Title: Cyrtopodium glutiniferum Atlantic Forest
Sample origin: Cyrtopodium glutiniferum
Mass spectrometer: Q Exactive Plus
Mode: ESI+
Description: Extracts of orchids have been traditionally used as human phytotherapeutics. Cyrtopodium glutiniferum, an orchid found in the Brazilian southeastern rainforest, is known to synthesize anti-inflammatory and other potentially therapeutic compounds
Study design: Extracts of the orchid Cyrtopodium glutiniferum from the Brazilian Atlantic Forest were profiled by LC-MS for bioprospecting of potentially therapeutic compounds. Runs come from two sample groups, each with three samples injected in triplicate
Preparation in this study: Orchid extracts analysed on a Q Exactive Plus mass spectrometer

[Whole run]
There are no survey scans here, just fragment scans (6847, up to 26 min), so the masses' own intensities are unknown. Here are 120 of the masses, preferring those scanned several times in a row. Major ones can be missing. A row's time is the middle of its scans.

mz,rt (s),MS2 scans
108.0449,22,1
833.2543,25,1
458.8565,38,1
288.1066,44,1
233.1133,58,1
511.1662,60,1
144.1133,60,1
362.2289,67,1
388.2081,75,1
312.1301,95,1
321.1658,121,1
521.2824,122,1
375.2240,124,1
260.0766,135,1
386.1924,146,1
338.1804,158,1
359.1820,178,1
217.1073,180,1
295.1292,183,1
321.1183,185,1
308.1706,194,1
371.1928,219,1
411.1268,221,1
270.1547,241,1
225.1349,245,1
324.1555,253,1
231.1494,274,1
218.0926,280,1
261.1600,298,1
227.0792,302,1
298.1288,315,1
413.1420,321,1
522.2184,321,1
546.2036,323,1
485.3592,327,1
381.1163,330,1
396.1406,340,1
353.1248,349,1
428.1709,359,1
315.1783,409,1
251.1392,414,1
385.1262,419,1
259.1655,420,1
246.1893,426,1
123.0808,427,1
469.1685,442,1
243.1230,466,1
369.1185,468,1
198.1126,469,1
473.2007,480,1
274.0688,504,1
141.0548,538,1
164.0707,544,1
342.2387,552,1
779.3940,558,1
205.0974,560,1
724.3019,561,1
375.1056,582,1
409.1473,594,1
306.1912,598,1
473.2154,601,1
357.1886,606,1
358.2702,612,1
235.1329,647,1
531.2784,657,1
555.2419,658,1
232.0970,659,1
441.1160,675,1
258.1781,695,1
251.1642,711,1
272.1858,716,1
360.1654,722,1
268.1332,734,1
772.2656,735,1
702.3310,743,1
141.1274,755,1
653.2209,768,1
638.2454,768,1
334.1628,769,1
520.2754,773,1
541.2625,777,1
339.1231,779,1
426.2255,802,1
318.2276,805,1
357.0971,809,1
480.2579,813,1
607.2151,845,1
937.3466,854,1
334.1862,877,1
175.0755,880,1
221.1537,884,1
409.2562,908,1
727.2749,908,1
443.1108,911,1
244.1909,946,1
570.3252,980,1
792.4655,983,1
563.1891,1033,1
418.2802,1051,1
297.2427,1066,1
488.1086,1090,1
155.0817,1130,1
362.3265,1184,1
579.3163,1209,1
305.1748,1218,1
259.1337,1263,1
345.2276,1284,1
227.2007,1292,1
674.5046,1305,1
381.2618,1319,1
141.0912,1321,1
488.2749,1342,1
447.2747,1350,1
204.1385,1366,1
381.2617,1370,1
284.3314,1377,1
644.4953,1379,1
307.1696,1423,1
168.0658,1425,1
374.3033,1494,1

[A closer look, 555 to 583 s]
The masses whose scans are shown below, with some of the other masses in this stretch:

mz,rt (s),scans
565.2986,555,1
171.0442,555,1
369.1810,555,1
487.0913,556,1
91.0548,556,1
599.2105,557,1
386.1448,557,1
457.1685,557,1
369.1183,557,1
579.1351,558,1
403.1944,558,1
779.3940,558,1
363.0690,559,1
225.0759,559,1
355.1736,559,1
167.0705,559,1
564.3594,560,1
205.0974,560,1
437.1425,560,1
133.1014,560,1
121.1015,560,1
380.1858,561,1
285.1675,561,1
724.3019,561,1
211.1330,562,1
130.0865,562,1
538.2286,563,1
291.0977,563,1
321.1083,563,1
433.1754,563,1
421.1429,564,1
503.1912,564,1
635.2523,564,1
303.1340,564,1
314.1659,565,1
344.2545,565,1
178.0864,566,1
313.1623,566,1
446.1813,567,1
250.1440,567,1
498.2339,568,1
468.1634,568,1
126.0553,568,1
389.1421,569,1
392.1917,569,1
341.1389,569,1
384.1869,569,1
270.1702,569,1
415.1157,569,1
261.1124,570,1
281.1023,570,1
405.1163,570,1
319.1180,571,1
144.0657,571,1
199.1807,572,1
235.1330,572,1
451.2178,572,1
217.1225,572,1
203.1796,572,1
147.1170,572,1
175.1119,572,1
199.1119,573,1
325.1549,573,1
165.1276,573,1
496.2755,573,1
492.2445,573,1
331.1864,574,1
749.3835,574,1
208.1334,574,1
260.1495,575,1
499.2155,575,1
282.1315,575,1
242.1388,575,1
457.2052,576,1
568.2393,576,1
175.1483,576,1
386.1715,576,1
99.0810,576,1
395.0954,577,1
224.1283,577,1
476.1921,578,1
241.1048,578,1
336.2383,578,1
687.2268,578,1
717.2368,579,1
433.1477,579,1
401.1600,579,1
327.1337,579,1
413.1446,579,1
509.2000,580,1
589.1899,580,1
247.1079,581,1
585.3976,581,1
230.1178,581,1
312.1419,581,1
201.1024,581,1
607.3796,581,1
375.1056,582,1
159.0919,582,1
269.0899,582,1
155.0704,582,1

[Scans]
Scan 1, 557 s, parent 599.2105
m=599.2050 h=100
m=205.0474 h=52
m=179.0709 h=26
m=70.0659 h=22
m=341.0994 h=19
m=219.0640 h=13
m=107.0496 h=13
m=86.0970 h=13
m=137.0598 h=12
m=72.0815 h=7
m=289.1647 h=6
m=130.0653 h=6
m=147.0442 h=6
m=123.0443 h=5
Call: Fragments with one fitting formula: 130.0653 C9H8N+, 123.0443 C7H7O2+, 107.0496 C7H7O+, 86.0970 C5H12N+, 72.0815 C4H10N+. Often a marker: 86.0970 (leucine or isoleucine immonium); isomers are possible. Formula: undetermined. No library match.

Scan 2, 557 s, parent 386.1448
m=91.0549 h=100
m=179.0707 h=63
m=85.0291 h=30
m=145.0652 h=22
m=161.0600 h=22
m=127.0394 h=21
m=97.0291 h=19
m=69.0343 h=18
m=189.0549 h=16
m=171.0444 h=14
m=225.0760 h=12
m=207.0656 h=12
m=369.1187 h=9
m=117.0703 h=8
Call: C17H24NO9+; most likely C17H20O9 as [M+NH4]+. No structure assigned.
Peaks:
- m/z 369.1187 C17H21O9+
- m/z 225.0760 C11H13O5+
- m/z 207.0656 C11H11O4+
- m/z 189.0549 C11H9O3+
- m/z 179.0707 C10H11O3+
- m/z 171.0444 C11H7O2+
- m/z 161.0600 C10H9O2+
- m/z 145.0652 C10H9O+
- m/z 127.0394 C6H7O3+
- m/z 117.0703 C9H9+
- m/z 97.0291 C5H5O2+
- m/z 91.0549 C7H7+
- m/z 85.0291 C4H5O2+
- m/z 69.0343 C4H5O+

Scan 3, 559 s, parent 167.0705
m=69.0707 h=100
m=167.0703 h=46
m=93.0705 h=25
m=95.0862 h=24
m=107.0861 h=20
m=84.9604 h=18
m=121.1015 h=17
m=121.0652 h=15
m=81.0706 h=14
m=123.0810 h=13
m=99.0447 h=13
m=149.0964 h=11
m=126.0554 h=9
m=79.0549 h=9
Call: The ion is C9H11O3+.
Peaks:
- m/z 167.0703 C9H11O3+ precursor
- m/z 123.0810 C8H11O+
- m/z 121.0652 C8H9O+
- m/z 99.0447 C5H7O2+
- m/z 95.0862 C7H11+
- m/z 93.0705 C7H9+
- m/z 81.0706 C6H9+
- m/z 79.0549 C6H7+
- m/z 69.0707 C5H9+

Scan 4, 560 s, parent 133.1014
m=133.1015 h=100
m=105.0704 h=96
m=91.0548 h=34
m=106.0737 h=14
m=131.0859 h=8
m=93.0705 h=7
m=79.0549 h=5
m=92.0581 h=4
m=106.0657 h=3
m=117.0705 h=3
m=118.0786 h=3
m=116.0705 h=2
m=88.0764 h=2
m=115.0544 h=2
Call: The ion is C10H13+.
Peaks:
- m/z 133.1015 C10H13+ precursor
- m/z 105.0704 C8H9+
- m/z 93.0705 C7H9+
- m/z 91.0548 C7H7+
- m/z 79.0549 C6H7+

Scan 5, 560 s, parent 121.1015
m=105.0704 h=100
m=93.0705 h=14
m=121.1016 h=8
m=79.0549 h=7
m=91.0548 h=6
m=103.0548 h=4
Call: The ion is C9H13+.
Peaks:
- m/z 121.1016 C9H13+ precursor
- m/z 105.0704 C8H9+
- m/z 93.0705 C7H9+
- m/z 91.0548 C7H7+
- m/z 79.0549 C6H7+

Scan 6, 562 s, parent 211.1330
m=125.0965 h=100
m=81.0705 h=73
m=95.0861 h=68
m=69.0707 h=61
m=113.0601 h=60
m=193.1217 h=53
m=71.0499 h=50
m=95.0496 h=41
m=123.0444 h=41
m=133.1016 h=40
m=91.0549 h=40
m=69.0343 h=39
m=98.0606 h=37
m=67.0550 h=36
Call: C12H19O3+; most likely C12H18O3 as [M+H]+. No structure assigned.
Peaks:
- m/z 133.1016 C10H13+
- m/z 125.0965 C8H13O+
- m/z 123.0444 C7H7O2+
- m/z 113.0601 C6H9O2+
- m/z 95.0861 C7H11+
- m/z 95.0496 C6H7O+
- m/z 91.0549 C7H7+
- m/z 81.0705 C6H9+
- m/z 71.0499 C4H7O+
- m/z 69.0707 C5H9+
- m/z 69.0343 C4H5O+
- m/z 67.0550 C5H7+

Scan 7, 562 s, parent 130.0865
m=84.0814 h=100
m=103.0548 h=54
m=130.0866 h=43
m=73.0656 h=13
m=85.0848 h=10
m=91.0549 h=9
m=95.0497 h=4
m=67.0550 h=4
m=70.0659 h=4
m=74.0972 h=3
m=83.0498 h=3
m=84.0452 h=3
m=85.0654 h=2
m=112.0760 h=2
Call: C6H12NO2+; most likely C6H11NO2 as [M+H]+. No structure assigned.
Peaks:
- m/z 130.0866 C6H12NO2+ precursor
- m/z 95.0497 C6H7O+
- m/z 84.0814 C5H10N+
- m/z 73.0656 C4H9O+
- m/z 67.0550 C5H7+

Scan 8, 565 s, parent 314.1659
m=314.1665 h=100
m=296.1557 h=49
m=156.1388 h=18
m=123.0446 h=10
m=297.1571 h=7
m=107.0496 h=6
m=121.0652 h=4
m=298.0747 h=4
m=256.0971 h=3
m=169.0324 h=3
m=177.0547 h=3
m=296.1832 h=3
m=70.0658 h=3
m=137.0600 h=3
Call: Ion formula probably C14H26NaO6+. What was isolated is the M+1 isotope of that ion.

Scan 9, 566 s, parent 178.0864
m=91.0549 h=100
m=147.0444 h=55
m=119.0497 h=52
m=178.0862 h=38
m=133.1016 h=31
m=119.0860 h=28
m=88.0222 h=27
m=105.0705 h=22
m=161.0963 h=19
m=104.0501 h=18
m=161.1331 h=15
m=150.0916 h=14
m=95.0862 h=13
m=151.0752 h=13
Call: The ion is C10H12NO2+.
Structure candidates for C10H13NO3 [M+H-H2O]+, most likely first:
- Tyrosine methyl ester, COC(=O)C(N)Cc1ccc(O)cc1 (0.04)
- N-Methyltyrosine, CNC(Cc1ccc(O)cc1)C(=O)O (0.04)
- N-Acetyldopamine, CC(=O)NCCc1ccc(O)c(O)c1 (0.03)
- other (0.89)
Peaks:
- m/z 178.0862 C10H12NO2+ precursor
- m/z 151.0752 C9H11O2+
- m/z 150.0916 C9H12NO+
- m/z 147.0444 C9H7O2+
- m/z 119.0860 C9H11+
- m/z 119.0497 C8H7O+
- m/z 105.0705 C8H9+
- m/z 104.0501 C7H6N+
- m/z 95.0862 C7H11+
- m/z 91.0549 C7H7+

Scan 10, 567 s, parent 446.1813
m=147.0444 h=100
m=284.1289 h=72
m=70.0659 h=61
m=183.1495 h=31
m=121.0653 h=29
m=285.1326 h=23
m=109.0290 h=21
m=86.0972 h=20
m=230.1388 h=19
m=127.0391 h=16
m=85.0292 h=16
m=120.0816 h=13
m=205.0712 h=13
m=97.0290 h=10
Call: Tentatively O=C(C=Cc1ccc(O)cc1)NCCc1ccc(OC2OC(CO)C(O)C(O)C2O)cc1 or a related isomer (C23H27NO8, [M+H]+).
Structure candidates for C23H27NO8 [M+H]+, most likely first:
- O=C(C=Cc1ccc(O)cc1)NCCc1ccc(OC2OC(CO)C(O)C(O)C2O)cc1 (0.12)
- O=C(C=Cc1ccc(OC2OC(CO)C(O)C(O)C2O)cc1)NCCc1ccc(O)cc1 (0.11)
- other (0.77)
Peaks:
- m/z 284.1289 C17H18NO3+
- m/z 230.1388 C11H20NO4+
- m/z 205.0712 C8H13O6+
- m/z 147.0444 C9H7O2+
- m/z 127.0391 C6H7O3+
- m/z 121.0653 C8H9O+
- m/z 120.0816 C8H10N+
- m/z 109.0290 C6H5O2+
- m/z 97.0290 C5H5O2+
- m/z 86.0972 C5H12N+
- m/z 85.0292 C4H5O2+
- m/z 70.0659 C4H8N+

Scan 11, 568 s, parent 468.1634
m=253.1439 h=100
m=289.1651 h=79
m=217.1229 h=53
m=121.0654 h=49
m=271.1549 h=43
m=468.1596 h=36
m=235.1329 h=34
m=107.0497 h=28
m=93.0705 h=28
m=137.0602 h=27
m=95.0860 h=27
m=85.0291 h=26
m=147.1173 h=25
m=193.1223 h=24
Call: Elutes with scan 10, and together they fit one molecule, C23H27NO8, as [M+H]+ there and [M+Na]+ here. The ion is then C23H27NNaO8+.
Peaks:
- m/z 468.1596 C23H27NNaO8+ precursor
- m/z 271.1549 C14H23O5+
- m/z 253.1439 C14H21O4+
- m/z 235.1329 C14H19O3+
- m/z 217.1229 C14H17O2+
- m/z 193.1223 C12H17O2+
- m/z 147.1173 C11H15+
- m/z 137.0602 C8H9O2+
- m/z 121.0654 C8H9O+
- m/z 107.0497 C7H7O+
- m/z 95.0860 C7H11+
- m/z 93.0705 C7H9+
- m/z 85.0291 C4H5O2+

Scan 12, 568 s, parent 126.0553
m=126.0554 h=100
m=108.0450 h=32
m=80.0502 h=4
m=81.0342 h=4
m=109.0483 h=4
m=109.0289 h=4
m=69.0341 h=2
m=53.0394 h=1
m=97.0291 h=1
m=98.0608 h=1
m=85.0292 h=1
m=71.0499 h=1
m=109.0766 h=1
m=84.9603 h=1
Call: The ion is C6H8NO2+.
Peaks:
- m/z 126.0554 C6H8NO2+ precursor
- m/z 109.0289 C6H5O2+
- m/z 108.0450 C6H6NO+
- m/z 81.0342 C5H5O+
- m/z 80.0502 C5H6N+
- m/z 69.0341 C4H5O+

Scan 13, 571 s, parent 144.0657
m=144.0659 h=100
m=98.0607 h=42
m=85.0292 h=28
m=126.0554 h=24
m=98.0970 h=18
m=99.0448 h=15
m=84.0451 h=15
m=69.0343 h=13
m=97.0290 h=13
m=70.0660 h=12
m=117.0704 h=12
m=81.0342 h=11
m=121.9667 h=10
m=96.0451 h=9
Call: The ion is C6H10NO3+.
Peaks:
- m/z 144.0659 C6H10NO3+ precursor
- m/z 126.0554 C6H8NO2+
- m/z 99.0448 C5H7O2+
- m/z 98.0607 C5H8NO+
- m/z 97.0290 C5H5O2+
- m/z 96.0451 C5H6NO+
- m/z 85.0292 C4H5O2+
- m/z 84.0451 C4H6NO+
- m/z 81.0342 C5H5O+
- m/z 70.0660 C4H8N+
- m/z 69.0343 C4H5O+

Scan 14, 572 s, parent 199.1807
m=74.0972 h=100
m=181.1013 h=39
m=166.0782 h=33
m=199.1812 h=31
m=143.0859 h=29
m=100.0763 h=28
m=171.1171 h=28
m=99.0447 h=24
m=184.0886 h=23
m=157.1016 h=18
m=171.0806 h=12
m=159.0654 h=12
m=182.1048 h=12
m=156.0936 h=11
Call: The ion is C11H23N2O+. This scan alone may not settle the call.

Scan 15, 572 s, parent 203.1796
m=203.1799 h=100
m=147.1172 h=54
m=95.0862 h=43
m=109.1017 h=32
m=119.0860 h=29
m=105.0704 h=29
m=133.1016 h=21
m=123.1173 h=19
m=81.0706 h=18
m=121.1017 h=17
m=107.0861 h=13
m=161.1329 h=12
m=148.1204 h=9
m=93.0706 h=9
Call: The ion is C15H23+.
Peaks:
- m/z 203.1799 C15H23+ precursor
- m/z 161.1329 C12H17+
- m/z 147.1172 C11H15+
- m/z 133.1016 C10H13+
- m/z 123.1173 C9H15+
- m/z 121.1017 C9H13+
- m/z 119.0860 C9H11+
- m/z 109.1017 C8H13+
- m/z 107.0861 C8H11+
- m/z 105.0704 C8H9+
- m/z 95.0862 C7H11+
- m/z 93.0706 C7H9+
- m/z 81.0706 C6H9+

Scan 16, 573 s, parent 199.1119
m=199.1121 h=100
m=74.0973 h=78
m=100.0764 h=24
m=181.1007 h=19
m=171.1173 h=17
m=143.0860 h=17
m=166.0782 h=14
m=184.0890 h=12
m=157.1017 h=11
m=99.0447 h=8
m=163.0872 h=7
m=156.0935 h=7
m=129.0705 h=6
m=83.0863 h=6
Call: The ion is C14H15O+. This ion alone may not settle the call.

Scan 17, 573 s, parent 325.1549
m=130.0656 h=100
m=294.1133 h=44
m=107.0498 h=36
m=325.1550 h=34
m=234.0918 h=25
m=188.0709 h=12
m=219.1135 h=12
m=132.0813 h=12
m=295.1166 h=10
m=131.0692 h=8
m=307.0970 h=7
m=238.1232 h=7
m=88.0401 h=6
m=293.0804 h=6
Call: C19H21N2O3+; most likely C19H20N2O3 as [M+H]+. No structure assigned.
Peaks:
- m/z 325.1550 C19H21N2O3+ precursor
- m/z 294.1133 C18H16NO3+
- m/z 238.1232 C16H16NO+
- m/z 234.0918 C16H12NO+
- m/z 219.1135 C12H15N2O2+
- m/z 188.0709 C11H10NO2+
- m/z 132.0813 C9H10N+
- m/z 130.0656 C9H8N+
- m/z 107.0498 C7H7O+
- m/z 88.0401 C3H6NO2+

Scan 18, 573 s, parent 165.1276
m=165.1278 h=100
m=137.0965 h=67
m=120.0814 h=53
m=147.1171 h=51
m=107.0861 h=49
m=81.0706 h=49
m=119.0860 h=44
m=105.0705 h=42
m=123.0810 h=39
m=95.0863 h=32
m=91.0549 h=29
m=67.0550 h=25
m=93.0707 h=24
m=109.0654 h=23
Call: Losses from the precursor: H2O to 147.1171, C2H4 to 137.0965, C3H6 to 123.0810, C2H6O to 119.0860. Fragments with one fitting formula: 147.1171 C11H15+, 137.0965 C9H13O+, 123.0810 C8H11O+, 120.0814 C8H10N+, 119.0860 C9H11+, 109.0654 C7H9O+, 107.0861 C8H11+, 105.0705 C8H9+, 95.0863 C7H11+, 93.0707 C7H9+, 91.0549 C7H7+, 81.0706 C6H9+. Often a marker: 120.0814 (phenylalanine immonium), 91.0549 (benzyl or tropylium); isomers are possible. Formula: undetermined. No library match.

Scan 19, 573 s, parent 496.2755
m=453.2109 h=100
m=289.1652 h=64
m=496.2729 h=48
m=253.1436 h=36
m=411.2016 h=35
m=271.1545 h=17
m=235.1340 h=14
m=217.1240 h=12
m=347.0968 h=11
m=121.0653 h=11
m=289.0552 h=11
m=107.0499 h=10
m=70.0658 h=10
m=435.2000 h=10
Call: C22H42NO11+; most likely C22H38O11 as [M+NH4]+. No structure assigned.
Peaks:
- m/z 496.2729 C22H42NO11+ precursor
- m/z 289.1652 C14H25O6+
- m/z 271.1545 C14H23O5+
- m/z 253.1436 C14H21O4+
- m/z 235.1340 C14H19O3+
- m/z 217.1240 C14H17O2+
- m/z 121.0653 C8H9O+
- m/z 107.0499 C7H7O+

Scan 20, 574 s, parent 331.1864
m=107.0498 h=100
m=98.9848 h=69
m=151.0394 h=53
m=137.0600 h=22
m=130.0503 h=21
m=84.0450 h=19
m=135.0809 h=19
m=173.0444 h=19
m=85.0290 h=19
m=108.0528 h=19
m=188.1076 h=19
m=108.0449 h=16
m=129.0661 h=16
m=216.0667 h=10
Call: C15H27N2O6+; most likely C15H26N2O6 as [M+H]+. No structure assigned. This scan alone may not settle the call.
Structure candidates for C15H26N2O6 [M+H]+, most likely first:
- NC(=O)CCC(NC(=O)CCCCCCCCC(=O)O)C(=O)O (in silico) (0.10)
- other (0.90)
Peaks:
- m/z 188.1076 C12H14NO+
- m/z 173.0444 C7H9O5+
- m/z 151.0394 C8H7O3+
- m/z 137.0600 C8H9O2+
- m/z 135.0809 C9H11O+
- m/z 130.0503 C5H8NO3+
- m/z 129.0661 C5H9N2O2+
- m/z 108.0449 C6H6NO+
- m/z 107.0498 C7H7O+
- m/z 85.0290 C4H5O2+
- m/z 84.0450 C4H6NO+

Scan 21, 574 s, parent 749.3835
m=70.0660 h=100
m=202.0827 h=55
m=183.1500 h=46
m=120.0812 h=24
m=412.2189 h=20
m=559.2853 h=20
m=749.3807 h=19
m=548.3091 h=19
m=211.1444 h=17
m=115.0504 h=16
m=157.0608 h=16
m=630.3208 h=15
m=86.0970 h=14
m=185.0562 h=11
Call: Fragments with one fitting formula: 120.0812 C8H10N+, 115.0504 C4H7N2O2+, 86.0970 C5H12N+. Often a marker: 120.0812 (phenylalanine immonium); isomers are possible. Formula: undetermined. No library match.

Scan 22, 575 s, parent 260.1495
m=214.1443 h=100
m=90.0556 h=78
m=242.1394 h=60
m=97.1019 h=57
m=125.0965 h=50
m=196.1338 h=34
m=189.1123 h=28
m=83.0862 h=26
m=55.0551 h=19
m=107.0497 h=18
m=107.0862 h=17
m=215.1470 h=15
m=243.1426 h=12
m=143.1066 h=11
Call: C12H22NO5+; most likely C12H21NO5 as [M+H]+. No structure assigned.
Structure candidates for C12H21NO5 [M+H]+, most likely first:
- CC(NC(=O)CCCCCCCC(=O)O)C(=O)O (in silico) (0.20)
- other (0.80)
Peaks:
- m/z 242.1394 C12H20NO4+
- m/z 214.1443 C11H20NO3+
- m/z 196.1338 C11H18NO2+
- m/z 189.1123 C9H17O4+
- m/z 143.1066 C8H15O2+
- m/z 125.0965 C8H13O+
- m/z 107.0862 C8H11+
- m/z 107.0497 C7H7O+
- m/z 97.1019 C7H13+
- m/z 90.0556 C3H8NO2+
- m/z 83.0862 C6H11+
- m/z 55.0551 C4H7+

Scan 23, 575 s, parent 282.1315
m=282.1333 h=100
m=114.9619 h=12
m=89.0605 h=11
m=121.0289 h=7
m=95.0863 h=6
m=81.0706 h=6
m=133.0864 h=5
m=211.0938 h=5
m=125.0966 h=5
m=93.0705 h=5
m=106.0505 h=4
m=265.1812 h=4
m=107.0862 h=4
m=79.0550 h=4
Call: C12H21NNaO5+; most likely C12H21NO5 as [M+Na]+. No structure assigned. This ion alone may not settle the call.
Peaks:
- m/z 282.1333 C12H21NNaO5+ precursor
- m/z 133.0864 C6H13O3+
- m/z 125.0966 C8H13O+
- m/z 121.0289 C7H5O2+
- m/z 107.0862 C8H11+
- m/z 106.0505 C3H8NO3+
- m/z 95.0863 C7H11+
- m/z 93.0705 C7H9+
- m/z 89.0605 C4H9O2+
- m/z 81.0706 C6H9+
- m/z 79.0550 C6H7+

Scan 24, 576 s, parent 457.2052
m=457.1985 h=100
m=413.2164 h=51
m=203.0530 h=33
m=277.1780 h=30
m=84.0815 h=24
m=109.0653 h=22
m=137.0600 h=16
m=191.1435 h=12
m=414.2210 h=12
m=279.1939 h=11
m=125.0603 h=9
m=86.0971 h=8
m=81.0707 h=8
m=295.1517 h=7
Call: Losses from the precursor: CO2 to 413.2164. Fragments with one fitting formula: 125.0603 C7H9O2+, 109.0653 C7H9O+, 86.0971 C5H12N+, 84.0815 C5H10N+, 81.0707 C6H9+. Often a marker: 86.0971 (leucine or isoleucine immonium), 84.0815 (lysine or pipecolate immonium); isomers are possible. Formula: undetermined. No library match.

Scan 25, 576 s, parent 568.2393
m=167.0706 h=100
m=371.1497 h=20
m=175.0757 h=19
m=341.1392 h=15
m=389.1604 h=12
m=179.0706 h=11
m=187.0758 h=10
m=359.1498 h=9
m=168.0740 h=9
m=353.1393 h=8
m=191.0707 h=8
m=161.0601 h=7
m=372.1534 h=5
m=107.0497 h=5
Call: Tentatively Scorzonoside, COc1cc(C2Oc3c(OC)cc(C=CCO)cc3C2CO)cc(OC)c1OC1OC(CO)C(O)C(O)C1O or a related isomer (C27H34O12, [M+NH4]+). Class: 2-arylbenzofuran flavonoids.
Structure candidates for C27H34O12 [M+NH4]+, most likely first:
- Scorzonoside, COc1cc(C2Oc3c(OC)cc(C=CCO)cc3C2CO)cc(OC)c1OC1OC(CO)C(O)C(O)C1O (0.13)
- COc1cc(C2Oc3c(OC)cc(C=CCO)cc3C2COC2OC(CO)C(O)C(O)C2O)cc(OC)c1O (0.04)
- other (0.83)
Peaks:
- m/z 389.1604 C21H25O7+
- m/z 371.1497 C21H23O6+
- m/z 359.1498 C20H23O6+
- m/z 341.1392 C20H21O5+
- m/z 191.0707 C11H11O3+
- m/z 187.0758 C12H11O2+
- m/z 179.0706 C10H11O3+
- m/z 175.0757 C11H11O2+
- m/z 167.0706 C9H11O3+
- m/z 161.0601 C10H9O2+
- m/z 107.0497 C7H7O+

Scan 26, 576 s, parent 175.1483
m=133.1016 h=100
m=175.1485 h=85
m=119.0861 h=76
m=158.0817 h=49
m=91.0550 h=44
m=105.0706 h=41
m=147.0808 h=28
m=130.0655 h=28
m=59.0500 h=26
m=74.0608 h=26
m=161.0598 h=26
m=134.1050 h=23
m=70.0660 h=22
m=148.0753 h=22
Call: Losses from the precursor: C3H6 to 133.1016, C4H8 to 119.0861. Fragments with one fitting formula: 133.1016 C10H13+, 119.0861 C9H11+, 105.0706 C8H9+, 91.0550 C7H7+. Often a marker: 91.0550 (benzyl or tropylium); isomers are possible. Formula: undetermined. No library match.

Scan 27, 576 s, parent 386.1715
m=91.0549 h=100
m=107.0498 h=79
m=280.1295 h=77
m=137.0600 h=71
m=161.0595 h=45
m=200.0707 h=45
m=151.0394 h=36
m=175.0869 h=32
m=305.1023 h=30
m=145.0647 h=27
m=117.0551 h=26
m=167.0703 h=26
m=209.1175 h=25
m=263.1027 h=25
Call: Fragments with one fitting formula: 117.0551 C5H9O3+, 107.0498 C7H7O+, 91.0549 C7H7+. Often a marker: 91.0549 (benzyl or tropylium); isomers are possible. Formula: undetermined. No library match.

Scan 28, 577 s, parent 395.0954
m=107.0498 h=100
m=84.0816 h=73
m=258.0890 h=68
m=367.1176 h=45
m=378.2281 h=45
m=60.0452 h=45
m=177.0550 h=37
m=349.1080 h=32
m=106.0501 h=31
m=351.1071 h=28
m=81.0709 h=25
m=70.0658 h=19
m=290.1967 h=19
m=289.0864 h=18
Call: Losses from the precursor: CO2 to 351.1071. Fragments with one fitting formula: 107.0498 C7H7O+, 106.0501 C3H8NO3+, 84.0816 C5H10N+, 70.0658 C4H8N+. Often a marker: 84.0816 (lysine or pipecolate immonium), 70.0658 (proline immonium); isomers are possible. Formula: undetermined. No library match.

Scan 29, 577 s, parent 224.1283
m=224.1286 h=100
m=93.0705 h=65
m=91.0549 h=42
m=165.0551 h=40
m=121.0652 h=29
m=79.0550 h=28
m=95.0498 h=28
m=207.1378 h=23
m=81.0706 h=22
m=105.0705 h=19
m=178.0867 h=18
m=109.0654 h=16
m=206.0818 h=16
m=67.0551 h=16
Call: The ion is C12H18NO3+.
Peaks:
- m/z 224.1286 C12H18NO3+ precursor
- m/z 178.0867 C10H12NO2+
- m/z 165.0551 C9H9O3+
- m/z 121.0652 C8H9O+
- m/z 109.0654 C7H9O+
- m/z 105.0705 C8H9+
- m/z 95.0498 C6H7O+
- m/z 93.0705 C7H9+
- m/z 91.0549 C7H7+
- m/z 81.0706 C6H9+
- m/z 79.0550 C6H7+
- m/z 67.0551 C5H7+

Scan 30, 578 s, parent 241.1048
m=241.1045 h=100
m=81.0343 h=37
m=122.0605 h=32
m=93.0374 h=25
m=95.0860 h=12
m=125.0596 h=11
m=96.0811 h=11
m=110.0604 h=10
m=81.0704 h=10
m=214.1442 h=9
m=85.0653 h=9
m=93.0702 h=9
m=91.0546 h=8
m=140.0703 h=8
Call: Fragments with one fitting formula: 122.0605 C7H8NO+, 110.0604 C6H8NO+, 96.0811 C6H10N+, 95.0860 C7H11+, 91.0546 C7H7+, 85.0653 C5H9O+, 81.0704 C6H9+. Often a marker: 91.0546 (benzyl or tropylium); isomers are possible. Formula: undetermined. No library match.

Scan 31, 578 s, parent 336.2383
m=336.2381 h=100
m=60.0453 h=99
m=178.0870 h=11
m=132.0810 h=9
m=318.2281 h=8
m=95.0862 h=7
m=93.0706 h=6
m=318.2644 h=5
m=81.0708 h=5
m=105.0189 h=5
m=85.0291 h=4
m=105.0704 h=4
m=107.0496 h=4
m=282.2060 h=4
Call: C16H34NO6+; most likely C16H33NO6 as [M+H]+. No structure assigned.
Peaks:
- m/z 336.2381 C16H34NO6+ precursor
- m/z 318.2281 C16H32NO5+
- m/z 178.0870 C10H12NO2+
- m/z 132.0810 C9H10N+
- m/z 105.0704 C8H9+
- m/z 105.0189 C3H5O4+
- m/z 95.0862 C7H11+
- m/z 93.0706 C7H9+
- m/z 85.0291 C4H5O2+
- m/z 81.0708 C6H9+
- m/z 60.0453 C2H6NO+

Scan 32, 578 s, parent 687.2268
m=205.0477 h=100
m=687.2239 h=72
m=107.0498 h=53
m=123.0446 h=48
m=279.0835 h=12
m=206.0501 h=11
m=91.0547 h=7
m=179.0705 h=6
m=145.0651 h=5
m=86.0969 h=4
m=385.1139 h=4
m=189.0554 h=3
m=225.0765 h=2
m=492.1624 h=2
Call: Fragments with one fitting formula: 145.0651 C10H9O+, 123.0446 C7H7O2+, 107.0498 C7H7O+, 91.0547 C7H7+. Formula: undetermined. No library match.

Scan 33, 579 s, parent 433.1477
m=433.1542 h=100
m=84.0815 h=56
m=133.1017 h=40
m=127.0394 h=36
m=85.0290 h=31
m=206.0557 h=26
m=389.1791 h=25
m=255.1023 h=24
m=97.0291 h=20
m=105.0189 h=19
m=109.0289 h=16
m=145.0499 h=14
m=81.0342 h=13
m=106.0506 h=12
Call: Fragments with one fitting formula: 145.0499 C6H9O4+, 133.1017 C10H13+, 127.0394 C6H7O3+, 109.0289 C6H5O2+, 106.0506 C3H8NO3+, 105.0189 C3H5O4+, 97.0291 C5H5O2+, 85.0290 C4H5O2+, 84.0815 C5H10N+, 81.0342 C5H5O+. Often a marker: 84.0815 (lysine or pipecolate immonium); isomers are possible. Formula: undetermined. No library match.

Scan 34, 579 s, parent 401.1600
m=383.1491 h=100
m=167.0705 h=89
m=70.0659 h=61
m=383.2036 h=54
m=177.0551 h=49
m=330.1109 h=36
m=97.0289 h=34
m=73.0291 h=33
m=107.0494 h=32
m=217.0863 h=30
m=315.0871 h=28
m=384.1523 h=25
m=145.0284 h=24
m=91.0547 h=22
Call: Fragments with one fitting formula: 107.0494 C7H7O+, 97.0289 C5H5O2+, 91.0547 C7H7+, 73.0291 C3H5O2+, 70.0659 C4H8N+. Often a marker: 91.0547 (benzyl or tropylium), 70.0659 (proline immonium); isomers are possible. Formula: undetermined. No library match.

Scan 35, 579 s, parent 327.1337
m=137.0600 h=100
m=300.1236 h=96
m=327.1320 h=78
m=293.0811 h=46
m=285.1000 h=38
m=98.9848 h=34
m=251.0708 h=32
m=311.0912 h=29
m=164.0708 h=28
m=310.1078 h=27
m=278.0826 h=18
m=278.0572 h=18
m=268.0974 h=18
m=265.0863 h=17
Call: Losses from the precursor: NH3 to 310.1078, HCN to 300.1236. Formula: undetermined. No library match.

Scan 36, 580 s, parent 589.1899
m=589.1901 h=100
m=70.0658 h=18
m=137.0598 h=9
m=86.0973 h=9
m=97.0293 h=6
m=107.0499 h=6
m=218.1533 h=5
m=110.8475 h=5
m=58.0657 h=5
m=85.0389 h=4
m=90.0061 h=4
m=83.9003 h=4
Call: Fragments with one fitting formula: 107.0499 C7H7O+, 70.0658 C4H8N+, 58.0657 C3H8N+. Often a marker: 70.0658 (proline immonium); isomers are possible. Formula: undetermined. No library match.

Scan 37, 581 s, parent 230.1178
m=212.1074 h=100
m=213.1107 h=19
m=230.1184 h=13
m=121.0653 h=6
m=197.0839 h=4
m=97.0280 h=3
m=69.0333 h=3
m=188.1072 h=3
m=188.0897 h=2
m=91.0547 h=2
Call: C14H16NO2+; most likely C14H15NO2 as [M+H]+. No structure assigned.
Structure candidates for C14H15NO2 [M+H]+, most likely first:
- 4-[(2-hydroxy-2-phenylethyl)amino]phenol, Oc1ccc(NCC(O)c2ccccc2)cc1 (0.19)
- other (0.81)
Peaks:
- m/z 230.1184 C14H16NO2+ precursor
- m/z 212.1074 C14H14NO+
- m/z 121.0653 C8H9O+

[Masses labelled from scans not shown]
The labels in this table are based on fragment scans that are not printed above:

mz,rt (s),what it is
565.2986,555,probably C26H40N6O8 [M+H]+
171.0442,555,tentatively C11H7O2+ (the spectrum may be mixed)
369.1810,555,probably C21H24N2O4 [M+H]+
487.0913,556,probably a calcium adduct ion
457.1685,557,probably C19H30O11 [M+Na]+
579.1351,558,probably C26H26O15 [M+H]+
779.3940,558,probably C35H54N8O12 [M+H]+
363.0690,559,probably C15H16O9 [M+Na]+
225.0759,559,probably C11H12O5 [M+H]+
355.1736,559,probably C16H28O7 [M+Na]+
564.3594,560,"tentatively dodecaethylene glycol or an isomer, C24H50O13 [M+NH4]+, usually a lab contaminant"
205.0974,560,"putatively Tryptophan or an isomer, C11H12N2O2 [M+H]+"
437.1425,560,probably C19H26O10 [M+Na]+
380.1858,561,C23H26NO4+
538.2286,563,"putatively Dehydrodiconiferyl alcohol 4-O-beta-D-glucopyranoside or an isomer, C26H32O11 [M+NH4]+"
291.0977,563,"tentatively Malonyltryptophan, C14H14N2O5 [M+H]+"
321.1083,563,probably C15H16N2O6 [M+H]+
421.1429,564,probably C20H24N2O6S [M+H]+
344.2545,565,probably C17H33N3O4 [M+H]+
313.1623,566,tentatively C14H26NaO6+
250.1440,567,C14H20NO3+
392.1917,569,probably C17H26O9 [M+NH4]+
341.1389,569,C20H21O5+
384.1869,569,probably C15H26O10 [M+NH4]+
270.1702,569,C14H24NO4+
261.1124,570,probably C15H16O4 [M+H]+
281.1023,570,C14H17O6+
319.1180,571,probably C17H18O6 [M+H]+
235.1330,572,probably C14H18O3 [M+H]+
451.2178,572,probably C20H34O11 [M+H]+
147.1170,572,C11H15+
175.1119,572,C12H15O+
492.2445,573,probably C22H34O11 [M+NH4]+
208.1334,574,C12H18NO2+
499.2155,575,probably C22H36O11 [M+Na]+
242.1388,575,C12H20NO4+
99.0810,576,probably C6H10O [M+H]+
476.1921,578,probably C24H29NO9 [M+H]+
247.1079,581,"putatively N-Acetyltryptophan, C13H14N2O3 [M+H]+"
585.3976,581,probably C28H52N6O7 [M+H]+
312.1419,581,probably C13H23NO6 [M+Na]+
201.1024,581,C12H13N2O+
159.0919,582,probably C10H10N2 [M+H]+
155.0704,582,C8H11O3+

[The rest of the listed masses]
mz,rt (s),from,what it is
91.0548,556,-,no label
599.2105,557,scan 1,no label
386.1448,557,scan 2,probably C17H20O9 [M+NH4]+
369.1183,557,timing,probably [M+H]+ of the molecule that gives 386.1448 (C17H20O9)
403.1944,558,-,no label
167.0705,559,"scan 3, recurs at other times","C9H11O3+ (perhaps background, or a peak's tail)"
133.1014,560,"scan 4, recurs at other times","C10H13+ (perhaps background, or a peak's tail)"
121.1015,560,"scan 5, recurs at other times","C9H13+ (perhaps background, or a peak's tail)"
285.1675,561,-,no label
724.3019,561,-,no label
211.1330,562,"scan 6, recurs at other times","probably C12H18O3 [M+H]+ (perhaps background, or a peak's tail)"
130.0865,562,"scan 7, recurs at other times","probably C6H11NO2 [M+H]+ (perhaps background, or a peak's tail)"
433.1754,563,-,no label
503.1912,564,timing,probably [M+H-H2O]+ of the molecule that gives 538.2286 (C26H32O11)
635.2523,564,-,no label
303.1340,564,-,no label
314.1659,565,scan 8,perhaps an isotope peak of C14H26NaO6+
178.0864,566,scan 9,C10H12NO2+
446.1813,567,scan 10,"tentatively O=C(C=Cc1ccc(O)cc1)NCCc1ccc(OC2OC(CO)C(O)C(O)C2O)cc1 or an isomer, C23H27NO8 [M+H]+"
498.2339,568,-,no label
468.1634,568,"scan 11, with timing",probably [M+Na]+ of the molecule that gives 446.1813 (C23H27NO8)
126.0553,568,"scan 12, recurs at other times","C6H8NO2+ (perhaps background, or a peak's tail)"
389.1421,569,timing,probably [M+Na]+ of the molecule that gives 384.1869 (C15H26O10)
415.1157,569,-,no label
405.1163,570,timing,probably [M+K]+ of the molecule that gives 384.1869 (C15H26O10)
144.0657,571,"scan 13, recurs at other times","C6H10NO3+ (perhaps background, or a peak's tail)"
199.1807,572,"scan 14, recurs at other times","probably C11H23N2O+ (perhaps background, or a peak's tail)"
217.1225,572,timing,probably [M+H-H2O]+ of the molecule that gives 235.1330 (C14H18O3)
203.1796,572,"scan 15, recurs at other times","C15H23+ (perhaps background, or a peak's tail)"
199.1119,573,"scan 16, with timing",probably [M+H-2H2O]+ of the molecule that gives 235.1330 (C14H18O3)
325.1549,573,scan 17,probably C19H20N2O3 [M+H]+
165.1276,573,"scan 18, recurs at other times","no label (perhaps background, or a peak's tail)"
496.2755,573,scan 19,probably C22H38O11 [M+NH4]+
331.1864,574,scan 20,probably C15H26N2O6 [M+H]+
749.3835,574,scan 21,no label
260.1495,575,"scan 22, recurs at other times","probably C12H21NO5 [M+H]+ (perhaps background, or a peak's tail)"
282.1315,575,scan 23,probably C12H21NO5 [M+Na]+
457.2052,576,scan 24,no label
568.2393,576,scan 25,"tentatively Scorzonoside or an isomer, C27H34O12 [M+NH4]+"
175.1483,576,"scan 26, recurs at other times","no label (perhaps background, or a peak's tail)"
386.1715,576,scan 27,no label
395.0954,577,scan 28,no label
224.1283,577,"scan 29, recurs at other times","C12H18NO3+ (perhaps background, or a peak's tail)"
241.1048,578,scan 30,no label
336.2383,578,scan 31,probably C16H33NO6 [M+H]+
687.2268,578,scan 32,no label
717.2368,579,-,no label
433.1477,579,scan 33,no label
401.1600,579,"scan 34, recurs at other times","no label (perhaps background, or a peak's tail)"
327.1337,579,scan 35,no label
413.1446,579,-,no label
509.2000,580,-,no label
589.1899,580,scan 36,no label
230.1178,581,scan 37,probably C14H15NO2 [M+H]+
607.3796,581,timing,probably [M+Na]+ of the molecule that gives 585.3976 (C28H52N6O7)
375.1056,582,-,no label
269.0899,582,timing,probably [M+Na]+ of the molecule that gives 247.1079 (putatively N-Acetyltryptophan)

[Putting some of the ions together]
- At 557 s, 2 masses probably come from one molecule, C17H20O9: 386.1448 [M+NH4]+ and 369.1183 [M+H]+.
- At 563 s, 2 masses probably come from one molecule, putatively Dehydrodiconiferyl alcohol 4-O-beta-D-glucopyranoside or an isomer (C26H32O11): 538.2286 [M+NH4]+ and 503.1912 [M+H-H2O]+.
- At 567 s, 2 masses probably come from one molecule, tentatively O=C(C=Cc1ccc(O)cc1)NCCc1ccc(OC2OC(CO)C(O)C(O)C2O)cc1 or an isomer (C23H27NO8): 446.1813 [M+H]+ and 468.1634 [M+Na]+.
- At 569 s, 3 masses probably come from one molecule, C15H26O10: 384.1869 [M+NH4]+, 389.1421 [M+Na]+ and 405.1163 [M+K]+.
- At 572 s, 3 masses probably come from one molecule, C14H18O3: 235.1330 [M+H]+, 217.1225 [M+H-H2O]+ and 199.1119 [M+H-2H2O]+.
- At 581 s, 2 masses probably come from one molecule, putatively N-Acetyltryptophan (C13H14N2O3): 247.1079 [M+H]+ and 269.0899 [M+Na]+.
- At 581 s, 2 masses probably come from one molecule, C28H52N6O7: 585.3976 [M+H]+ and 607.3796 [M+Na]+.